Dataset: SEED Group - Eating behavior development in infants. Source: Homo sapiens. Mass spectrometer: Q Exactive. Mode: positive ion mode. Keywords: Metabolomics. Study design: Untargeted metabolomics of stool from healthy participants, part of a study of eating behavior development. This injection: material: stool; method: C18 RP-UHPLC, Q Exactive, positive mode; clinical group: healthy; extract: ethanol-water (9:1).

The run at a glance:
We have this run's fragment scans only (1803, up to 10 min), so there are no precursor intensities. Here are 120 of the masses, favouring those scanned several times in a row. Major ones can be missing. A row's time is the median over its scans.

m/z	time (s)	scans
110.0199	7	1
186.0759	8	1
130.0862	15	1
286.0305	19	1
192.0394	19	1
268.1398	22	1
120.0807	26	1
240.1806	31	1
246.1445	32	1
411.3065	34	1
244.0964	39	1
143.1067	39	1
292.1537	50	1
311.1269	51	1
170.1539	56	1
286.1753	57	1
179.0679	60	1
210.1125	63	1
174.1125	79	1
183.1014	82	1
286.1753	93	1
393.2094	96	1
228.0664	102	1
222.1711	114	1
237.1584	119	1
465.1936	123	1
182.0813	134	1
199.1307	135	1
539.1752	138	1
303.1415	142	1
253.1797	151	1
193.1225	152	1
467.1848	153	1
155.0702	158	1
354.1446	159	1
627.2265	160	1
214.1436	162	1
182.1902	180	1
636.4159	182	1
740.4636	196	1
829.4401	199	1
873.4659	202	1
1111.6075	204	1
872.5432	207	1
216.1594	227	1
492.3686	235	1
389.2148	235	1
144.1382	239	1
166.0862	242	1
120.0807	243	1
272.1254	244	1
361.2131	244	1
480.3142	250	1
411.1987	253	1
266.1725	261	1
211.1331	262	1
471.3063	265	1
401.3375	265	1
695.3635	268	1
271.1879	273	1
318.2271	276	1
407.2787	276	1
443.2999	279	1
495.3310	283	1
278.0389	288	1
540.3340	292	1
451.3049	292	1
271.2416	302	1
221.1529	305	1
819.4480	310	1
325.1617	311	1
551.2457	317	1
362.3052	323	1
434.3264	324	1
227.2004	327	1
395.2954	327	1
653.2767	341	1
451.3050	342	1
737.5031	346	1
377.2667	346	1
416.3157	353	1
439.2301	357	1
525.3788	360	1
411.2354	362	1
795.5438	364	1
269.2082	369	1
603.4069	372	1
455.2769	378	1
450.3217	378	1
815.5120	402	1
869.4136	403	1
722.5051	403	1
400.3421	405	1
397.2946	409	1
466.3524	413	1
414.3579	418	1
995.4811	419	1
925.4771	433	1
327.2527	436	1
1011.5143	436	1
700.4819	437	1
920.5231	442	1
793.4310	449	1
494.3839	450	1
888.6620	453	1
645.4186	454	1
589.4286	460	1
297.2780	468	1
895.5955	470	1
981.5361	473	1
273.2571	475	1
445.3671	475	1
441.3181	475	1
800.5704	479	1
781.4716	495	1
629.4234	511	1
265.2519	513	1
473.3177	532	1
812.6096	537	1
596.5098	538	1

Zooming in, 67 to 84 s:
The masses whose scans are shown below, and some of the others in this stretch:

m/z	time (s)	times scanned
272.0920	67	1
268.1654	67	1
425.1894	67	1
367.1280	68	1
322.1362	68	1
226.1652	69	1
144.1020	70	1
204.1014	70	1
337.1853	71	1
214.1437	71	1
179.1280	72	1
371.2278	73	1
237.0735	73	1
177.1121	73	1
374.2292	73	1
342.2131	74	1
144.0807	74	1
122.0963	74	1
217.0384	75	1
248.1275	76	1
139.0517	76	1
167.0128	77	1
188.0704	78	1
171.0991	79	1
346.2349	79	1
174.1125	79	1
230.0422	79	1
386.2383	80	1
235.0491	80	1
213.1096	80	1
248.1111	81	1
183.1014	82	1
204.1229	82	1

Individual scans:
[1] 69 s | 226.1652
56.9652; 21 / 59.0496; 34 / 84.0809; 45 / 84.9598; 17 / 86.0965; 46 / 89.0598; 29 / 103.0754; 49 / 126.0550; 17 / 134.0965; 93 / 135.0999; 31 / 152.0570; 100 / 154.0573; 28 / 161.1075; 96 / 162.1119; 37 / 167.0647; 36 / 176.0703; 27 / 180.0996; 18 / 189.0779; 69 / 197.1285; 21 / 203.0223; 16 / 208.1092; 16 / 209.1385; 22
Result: Tentative composition C9H24NO5+. Much of the strong signal is not assigned to this ion.

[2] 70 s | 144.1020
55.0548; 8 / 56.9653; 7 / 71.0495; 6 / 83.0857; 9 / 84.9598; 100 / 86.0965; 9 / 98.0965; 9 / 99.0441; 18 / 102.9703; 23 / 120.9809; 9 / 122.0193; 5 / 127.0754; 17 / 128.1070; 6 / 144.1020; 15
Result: Tentative composition C7H14NO2+. Much of the strong signal is not assigned to this ion.

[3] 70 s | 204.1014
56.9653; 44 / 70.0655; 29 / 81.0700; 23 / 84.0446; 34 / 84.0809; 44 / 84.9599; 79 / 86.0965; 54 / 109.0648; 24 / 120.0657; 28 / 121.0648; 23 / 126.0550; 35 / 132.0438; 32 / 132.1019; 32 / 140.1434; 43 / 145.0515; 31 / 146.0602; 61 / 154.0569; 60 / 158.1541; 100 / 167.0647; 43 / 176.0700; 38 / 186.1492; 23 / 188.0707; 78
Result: Ion formula C12H14NO2+; adduct and structure open. A better scan would help confirm this.

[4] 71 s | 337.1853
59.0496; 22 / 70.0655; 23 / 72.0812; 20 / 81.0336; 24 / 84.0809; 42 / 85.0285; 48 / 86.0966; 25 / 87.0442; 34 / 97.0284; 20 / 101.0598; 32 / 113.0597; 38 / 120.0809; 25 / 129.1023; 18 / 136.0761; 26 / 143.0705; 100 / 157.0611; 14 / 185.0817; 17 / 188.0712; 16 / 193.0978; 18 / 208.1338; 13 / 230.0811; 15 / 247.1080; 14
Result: Low-mass fragments fit 143.0705 C7H11O3+, 136.0761 C8H10NO+, 120.0809 C8H10N+, 101.0598 C5H9O2+, 87.0442 C4H7O2+, 86.0966 C5H12N+, 85.0285 C4H5O2+, 84.0809 C5H10N+, 81.0336 C5H5O+, 72.0812 C4H10N+, 70.0655 C4H8N+, 59.0496 C3H7O+. Often a marker: 136.0761 (tyrosine immonium), 120.0809 (phenylalanine immonium), 86.0966 (leucine or isoleucine immonium); isomers are possible.

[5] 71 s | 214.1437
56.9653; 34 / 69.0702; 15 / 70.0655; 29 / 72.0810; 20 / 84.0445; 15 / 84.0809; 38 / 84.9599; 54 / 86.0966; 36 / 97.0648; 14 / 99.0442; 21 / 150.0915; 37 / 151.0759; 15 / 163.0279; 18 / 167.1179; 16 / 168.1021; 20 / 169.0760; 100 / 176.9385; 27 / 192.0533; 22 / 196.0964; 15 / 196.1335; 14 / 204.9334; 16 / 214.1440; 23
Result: Tentative composition C11H20NO3+.

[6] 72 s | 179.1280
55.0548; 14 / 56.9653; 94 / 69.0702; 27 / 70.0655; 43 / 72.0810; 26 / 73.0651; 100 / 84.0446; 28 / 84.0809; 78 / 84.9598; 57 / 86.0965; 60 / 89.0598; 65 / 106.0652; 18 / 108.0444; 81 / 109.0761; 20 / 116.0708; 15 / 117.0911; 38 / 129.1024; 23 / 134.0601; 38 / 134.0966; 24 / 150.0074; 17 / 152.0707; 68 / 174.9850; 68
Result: Low-mass fragments fit 134.0966 C9H12N+, 109.0761 C6H9N2+, 106.0652 C7H8N+, 89.0598 C4H9O2+, 86.0965 C5H12N+, 84.0809 C5H10N+, 73.0651 C4H9O+, 72.0810 C4H10N+, 70.0655 C4H8N+. Often a marker: 89.0598 (polyethylene glycol unit), 86.0965 (leucine or isoleucine immonium), 84.0809 (lysine or pipecolate immonium); isomers are possible.

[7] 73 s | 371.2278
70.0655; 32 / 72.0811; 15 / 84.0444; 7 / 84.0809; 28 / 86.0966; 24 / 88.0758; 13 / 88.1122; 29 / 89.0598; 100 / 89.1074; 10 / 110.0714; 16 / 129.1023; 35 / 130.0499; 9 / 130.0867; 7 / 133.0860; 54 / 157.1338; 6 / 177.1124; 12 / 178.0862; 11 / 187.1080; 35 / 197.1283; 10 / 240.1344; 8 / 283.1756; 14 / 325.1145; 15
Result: Tentative formulas, best first: C17H31N4O5+, score 0.16. Low-mass fragments fit 157.1338 C8H17N2O+, 133.0860 C6H13O3+, 130.0867 C6H12NO2+, 130.0499 C5H8NO3+, 89.1074 C4H13N2+, 89.0598 C4H9O2+, 88.1122 C5H14N+, 88.0758 C4H10NO+, 86.0966 C5H12N+, 84.0809 C5H10N+, 84.0444 C4H6NO+, 72.0811 C4H10N+, 70.0655 C4H8N+. Often a marker: 133.0860 (polyethylene glycol unit), 89.0598 (polyethylene glycol unit), 86.0966 (leucine or isoleucine immonium); isomers are possible.

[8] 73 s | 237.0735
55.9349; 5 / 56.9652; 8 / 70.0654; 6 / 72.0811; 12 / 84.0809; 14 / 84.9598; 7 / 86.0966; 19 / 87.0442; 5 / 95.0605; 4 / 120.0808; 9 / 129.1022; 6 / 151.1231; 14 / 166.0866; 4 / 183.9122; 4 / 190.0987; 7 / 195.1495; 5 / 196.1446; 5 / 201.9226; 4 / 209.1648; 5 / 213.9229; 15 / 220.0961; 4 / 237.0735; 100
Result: Low-mass fragments fit 95.0605 C5H7N2+, 87.0442 C4H7O2+, 86.0966 C5H12N+, 84.0809 C5H10N+, 72.0811 C4H10N+, 70.0654 C4H8N+. Often a marker: 86.0966 (leucine or isoleucine immonium), 84.0809 (lysine or pipecolate immonium), 70.0654 (proline immonium); isomers are possible.

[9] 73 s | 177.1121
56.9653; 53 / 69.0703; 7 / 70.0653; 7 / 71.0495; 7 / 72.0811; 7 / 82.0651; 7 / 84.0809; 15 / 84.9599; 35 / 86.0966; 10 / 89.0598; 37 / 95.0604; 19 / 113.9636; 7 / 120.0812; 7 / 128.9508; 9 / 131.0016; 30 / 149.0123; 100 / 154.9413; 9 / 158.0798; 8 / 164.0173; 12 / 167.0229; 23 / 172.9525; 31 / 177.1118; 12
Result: Low-mass fragments fit 120.0812 C8H10N+, 95.0604 C5H7N2+, 89.0598 C4H9O2+, 86.0966 C5H12N+, 84.0809 C5H10N+, 82.0651 C5H8N+, 72.0811 C4H10N+, 71.0495 C4H7O+, 70.0653 C4H8N+, 69.0703 C5H9+. Often a marker: 89.0598 (polyethylene glycol unit), 84.0809 (lysine or pipecolate immonium); isomers are possible.

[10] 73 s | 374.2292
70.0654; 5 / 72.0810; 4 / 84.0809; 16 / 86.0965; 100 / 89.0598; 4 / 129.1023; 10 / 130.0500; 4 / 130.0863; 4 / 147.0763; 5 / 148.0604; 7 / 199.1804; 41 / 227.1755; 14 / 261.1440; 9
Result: Tentatively Ile-Ile-Glu, CCC(C)C(N)C(=O)NC(C(=O)NC(CCC(=O)O)C(=O)O)C(C)CC or a related isomer (C17H31N3O6, [M+H]+).
Possible structures for C17H31N3O6 [M+H]+ (probability): Ile-Ile-Glu, CCC(C)C(N)C(=O)NC(C(=O)NC(CCC(=O)O)C(=O)O)C(C)CC (0.16) | Leu-Leu-Glu, CC(C)CC(N)C(=O)NC(CC(C)C)C(=O)NC(CCC(=O)O)C(=O)O (0.10) | Ile-Leu-Glu, CCC(C)C(N)C(=O)NC(CC(C)C)C(=O)NC(CCC(=O)O)C(=O)O (0.07) | Leu-Ile-Glu, CCC(C)C(NC(=O)C(N)CC(C)C)C(=O)NC(CCC(=O)O)C(=O)O (0.05) | none of these (0.62)
Peaks: 70.0654 C4H8N+ | 72.0810 C4H10N+ | 84.0809 C5H10N+ | 86.0965 C5H12N+ | 89.0598 C4H9O2+ | 129.1023 C6H13N2O+ | 130.0500 C5H8NO3+ | 130.0863 C6H12NO2+ | 147.0763 C5H11N2O3+ | 148.0604 C5H10NO4+ | 199.1804 C11H23N2O+ | 227.1755 C12H23N2O2+ | 261.1440 C11H21N2O5+

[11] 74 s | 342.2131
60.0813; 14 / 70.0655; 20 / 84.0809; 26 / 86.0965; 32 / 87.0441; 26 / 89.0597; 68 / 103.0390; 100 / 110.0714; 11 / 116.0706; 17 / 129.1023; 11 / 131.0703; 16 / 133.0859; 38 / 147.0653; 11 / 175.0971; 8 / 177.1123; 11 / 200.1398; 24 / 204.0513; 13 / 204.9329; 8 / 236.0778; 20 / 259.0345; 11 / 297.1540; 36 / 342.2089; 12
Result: Tentative composition C14H32NO8+.
Peaks: 87.0441 C4H7O2+ | 89.0597 C4H9O2+ | 103.0390 C4H7O3+ | 131.0703 C6H11O3+ | 133.0859 C6H13O3+ | 147.0653 C6H11O4+ | 175.0971 C8H15O4+ | 177.1123 C8H17O4+ | 297.1540 C12H25O8+ | 342.2089 C14H32NO8+ (precursor)

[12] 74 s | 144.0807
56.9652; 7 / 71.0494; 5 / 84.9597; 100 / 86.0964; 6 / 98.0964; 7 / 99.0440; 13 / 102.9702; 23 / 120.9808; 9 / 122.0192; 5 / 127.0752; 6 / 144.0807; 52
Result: Tentative composition C10H10N+. This spectrum alone may not be enough to confirm it. Much of the strong signal is not assigned to this ion.

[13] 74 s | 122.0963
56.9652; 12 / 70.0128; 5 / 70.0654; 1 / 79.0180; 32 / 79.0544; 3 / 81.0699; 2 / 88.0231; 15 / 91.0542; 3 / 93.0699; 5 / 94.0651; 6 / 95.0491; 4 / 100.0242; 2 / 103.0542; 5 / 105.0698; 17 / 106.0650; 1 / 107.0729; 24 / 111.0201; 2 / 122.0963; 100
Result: Ion formula C8H12N+; adduct and structure open. A better scan would help confirm this.

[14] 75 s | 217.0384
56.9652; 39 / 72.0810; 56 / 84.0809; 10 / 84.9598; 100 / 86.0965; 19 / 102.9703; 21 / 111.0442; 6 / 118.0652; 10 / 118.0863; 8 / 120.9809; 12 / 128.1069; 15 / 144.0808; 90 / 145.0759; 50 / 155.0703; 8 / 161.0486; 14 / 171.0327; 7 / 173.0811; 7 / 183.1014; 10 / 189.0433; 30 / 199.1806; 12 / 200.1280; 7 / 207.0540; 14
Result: Losses from the precursor: CO to 189.0433. Low-mass fragments fit 84.0809 C5H10N+.

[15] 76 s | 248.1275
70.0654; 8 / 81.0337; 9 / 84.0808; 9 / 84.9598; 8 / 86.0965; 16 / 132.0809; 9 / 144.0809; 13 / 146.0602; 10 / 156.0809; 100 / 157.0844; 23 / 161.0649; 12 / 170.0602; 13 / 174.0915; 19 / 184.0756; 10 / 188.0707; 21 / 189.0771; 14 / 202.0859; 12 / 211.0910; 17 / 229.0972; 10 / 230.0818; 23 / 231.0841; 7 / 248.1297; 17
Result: Tentative composition C14H18NO3+.
Peaks: 70.0654 C4H8N+ | 81.0337 C5H5O+ | 84.0808 C5H10N+ | 86.0965 C5H12N+ | 132.0809 C9H10N+ | 144.0809 C10H10N+ | 146.0602 C9H8NO+ | 156.0809 C11H10N+ | 170.0602 C11H8NO+ | 174.0915 C11H12NO+ | 184.0756 C12H10NO+ | 188.0707 C11H10NO2+ | 202.0859 C12H12NO2+ | 248.1297 C14H18NO3+ (precursor)

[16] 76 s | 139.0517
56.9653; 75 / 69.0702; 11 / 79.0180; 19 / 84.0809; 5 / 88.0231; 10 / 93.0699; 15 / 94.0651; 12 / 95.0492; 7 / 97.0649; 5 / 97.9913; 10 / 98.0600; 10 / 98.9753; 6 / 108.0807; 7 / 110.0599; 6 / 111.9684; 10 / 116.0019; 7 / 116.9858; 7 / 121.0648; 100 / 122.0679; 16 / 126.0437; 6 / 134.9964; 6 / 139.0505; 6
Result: Low-mass fragments fit 79.0180 C5H3O+.

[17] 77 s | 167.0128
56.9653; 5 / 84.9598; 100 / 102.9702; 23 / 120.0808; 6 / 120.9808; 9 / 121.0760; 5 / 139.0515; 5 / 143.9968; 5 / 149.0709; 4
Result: Probably not a sample metabolite as such: calcium adduct ion, CaC5H7N2O2+. A better scan would help confirm this.

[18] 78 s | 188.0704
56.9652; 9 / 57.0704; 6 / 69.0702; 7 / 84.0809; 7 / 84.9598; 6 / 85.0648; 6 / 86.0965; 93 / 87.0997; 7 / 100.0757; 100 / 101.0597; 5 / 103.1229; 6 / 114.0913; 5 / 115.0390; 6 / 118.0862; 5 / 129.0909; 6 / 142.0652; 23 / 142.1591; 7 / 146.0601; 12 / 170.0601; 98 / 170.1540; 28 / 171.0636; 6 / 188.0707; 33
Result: Ion formula C11H10NO2+; adduct and structure open.

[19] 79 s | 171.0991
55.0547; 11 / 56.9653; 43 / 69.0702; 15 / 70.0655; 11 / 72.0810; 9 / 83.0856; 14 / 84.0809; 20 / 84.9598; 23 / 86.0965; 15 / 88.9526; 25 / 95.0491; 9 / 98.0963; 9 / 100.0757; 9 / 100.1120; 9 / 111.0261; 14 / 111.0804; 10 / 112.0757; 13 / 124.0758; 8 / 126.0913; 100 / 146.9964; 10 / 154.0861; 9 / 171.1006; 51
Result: Low-mass fragments fit 124.0758 C7H10NO+, 98.0963 C6H12N+.

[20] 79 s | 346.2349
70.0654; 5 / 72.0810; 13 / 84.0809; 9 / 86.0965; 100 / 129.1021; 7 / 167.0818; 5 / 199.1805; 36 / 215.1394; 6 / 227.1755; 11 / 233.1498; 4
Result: Tentatively Leu-Leu-Thr, CC(C)CC(N)C(=O)NC(CC(C)C)C(=O)NC(C(=O)O)C(C)O or a related isomer (C16H31N3O5, [M+H]+).
Peaks: 70.0654 C4H8N+ | 72.0810 C4H10N+ | 84.0809 C5H10N+ | 86.0965 C5H12N+ | 129.1021 C6H13N2O+ | 167.0818 C8H11N2O2+ | 199.1805 C11H23N2O+ | 215.1394 C10H19N2O3+ | 227.1755 C12H23N2O2+ | 233.1498 C10H21N2O4+

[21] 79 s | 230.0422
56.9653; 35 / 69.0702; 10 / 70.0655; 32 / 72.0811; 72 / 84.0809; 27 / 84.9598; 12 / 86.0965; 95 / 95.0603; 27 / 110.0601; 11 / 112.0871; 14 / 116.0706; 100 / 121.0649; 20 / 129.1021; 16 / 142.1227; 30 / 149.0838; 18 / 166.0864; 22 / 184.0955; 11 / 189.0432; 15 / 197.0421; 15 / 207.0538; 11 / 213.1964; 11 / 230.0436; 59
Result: Ion formula C10H9NNaO4+; adduct and structure open. Another ion of the same compound would help confirm this. Much of the strong signal is not assigned to this ion.

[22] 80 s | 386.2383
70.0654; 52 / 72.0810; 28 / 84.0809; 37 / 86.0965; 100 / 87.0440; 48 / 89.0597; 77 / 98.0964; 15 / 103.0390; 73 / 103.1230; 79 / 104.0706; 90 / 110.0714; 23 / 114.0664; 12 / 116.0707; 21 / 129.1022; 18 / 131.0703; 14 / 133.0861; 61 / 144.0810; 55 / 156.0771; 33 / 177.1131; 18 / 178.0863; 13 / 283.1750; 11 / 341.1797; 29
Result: Tentative composition C16H36NO9+. A better scan would help confirm this.
Peaks: 87.0440 C4H7O2+ | 89.0597 C4H9O2+ | 103.0390 C4H7O3+ | 131.0703 C6H11O3+ | 133.0861 C6H13O3+ | 177.1131 C8H17O4+ | 178.0863 C10H12NO2+ | 283.1750 C12H27O7+ | 341.1797 C14H29O9+

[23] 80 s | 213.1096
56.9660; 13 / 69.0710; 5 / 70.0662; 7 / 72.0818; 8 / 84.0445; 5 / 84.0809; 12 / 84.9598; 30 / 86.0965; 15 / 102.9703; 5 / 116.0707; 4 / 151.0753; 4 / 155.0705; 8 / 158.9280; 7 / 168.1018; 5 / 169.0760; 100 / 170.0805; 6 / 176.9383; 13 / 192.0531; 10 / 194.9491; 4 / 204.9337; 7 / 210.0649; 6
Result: Low-mass fragments fit 155.0705 C8H11O3+, 84.0809 C5H10N+.

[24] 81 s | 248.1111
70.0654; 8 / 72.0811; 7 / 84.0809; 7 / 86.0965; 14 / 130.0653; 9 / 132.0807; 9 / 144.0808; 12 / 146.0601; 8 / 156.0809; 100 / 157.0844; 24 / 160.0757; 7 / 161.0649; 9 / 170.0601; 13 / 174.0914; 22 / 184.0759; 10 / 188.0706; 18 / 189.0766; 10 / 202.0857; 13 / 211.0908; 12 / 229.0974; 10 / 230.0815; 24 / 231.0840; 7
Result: Tentative formulas, best first: C14H18NOS+, score 0.22. Low-mass fragments fit 156.0809 C11H10N+, 144.0808 C10H10N+, 132.0807 C9H10N+, 130.0653 C9H8N+, 86.0965 C5H12N+, 84.0809 C5H10N+, 72.0811 C4H10N+, 70.0654 C4H8N+.

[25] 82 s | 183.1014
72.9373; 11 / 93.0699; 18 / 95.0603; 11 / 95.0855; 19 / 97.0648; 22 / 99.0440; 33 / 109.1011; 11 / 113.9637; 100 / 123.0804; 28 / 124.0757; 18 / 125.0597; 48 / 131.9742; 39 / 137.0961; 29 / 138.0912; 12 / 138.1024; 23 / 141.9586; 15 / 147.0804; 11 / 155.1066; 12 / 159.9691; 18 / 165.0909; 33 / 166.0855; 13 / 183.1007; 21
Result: C10H15O3+; most likely C10H14O3 as [M+H]+. No structure assigned.

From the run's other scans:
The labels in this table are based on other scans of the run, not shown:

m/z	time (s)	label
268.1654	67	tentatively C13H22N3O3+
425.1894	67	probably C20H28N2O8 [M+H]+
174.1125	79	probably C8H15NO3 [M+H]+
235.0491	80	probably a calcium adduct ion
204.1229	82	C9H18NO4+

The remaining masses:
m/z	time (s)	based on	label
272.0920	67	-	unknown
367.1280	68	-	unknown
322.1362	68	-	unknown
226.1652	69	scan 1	tentatively C9H24NO5+ (the spectrum may be mixed)
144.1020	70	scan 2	tentatively C7H14NO2+ (the spectrum may be mixed)
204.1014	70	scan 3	probably C12H14NO2+
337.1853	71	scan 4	unknown
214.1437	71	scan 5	tentatively C11H20NO3+
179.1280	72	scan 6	unknown
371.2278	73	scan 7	unknown
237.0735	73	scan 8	unknown
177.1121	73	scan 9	unknown
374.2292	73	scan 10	tentatively Ile-Ile-Glu or an isomer, C17H31N3O6 [M+H]+
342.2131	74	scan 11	tentatively C14H32NO8+
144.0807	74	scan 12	tentatively C10H10N+ (the spectrum may be mixed)
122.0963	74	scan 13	probably C8H12N+
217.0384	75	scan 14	unknown
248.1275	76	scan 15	tentatively C14H18NO3+
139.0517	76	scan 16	unknown
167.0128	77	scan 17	probably a calcium adduct ion
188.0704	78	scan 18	probably C11H10NO2+
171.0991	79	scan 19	unknown
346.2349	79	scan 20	tentatively Leu-Leu-Thr or an isomer, C16H31N3O5 [M+H]+
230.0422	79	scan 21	probably C10H9NNaO4+ (the spectrum may be mixed)
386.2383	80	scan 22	tentatively C16H36NO9+
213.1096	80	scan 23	unknown
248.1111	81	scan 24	unknown
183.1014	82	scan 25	probably C10H14O3 [M+H]+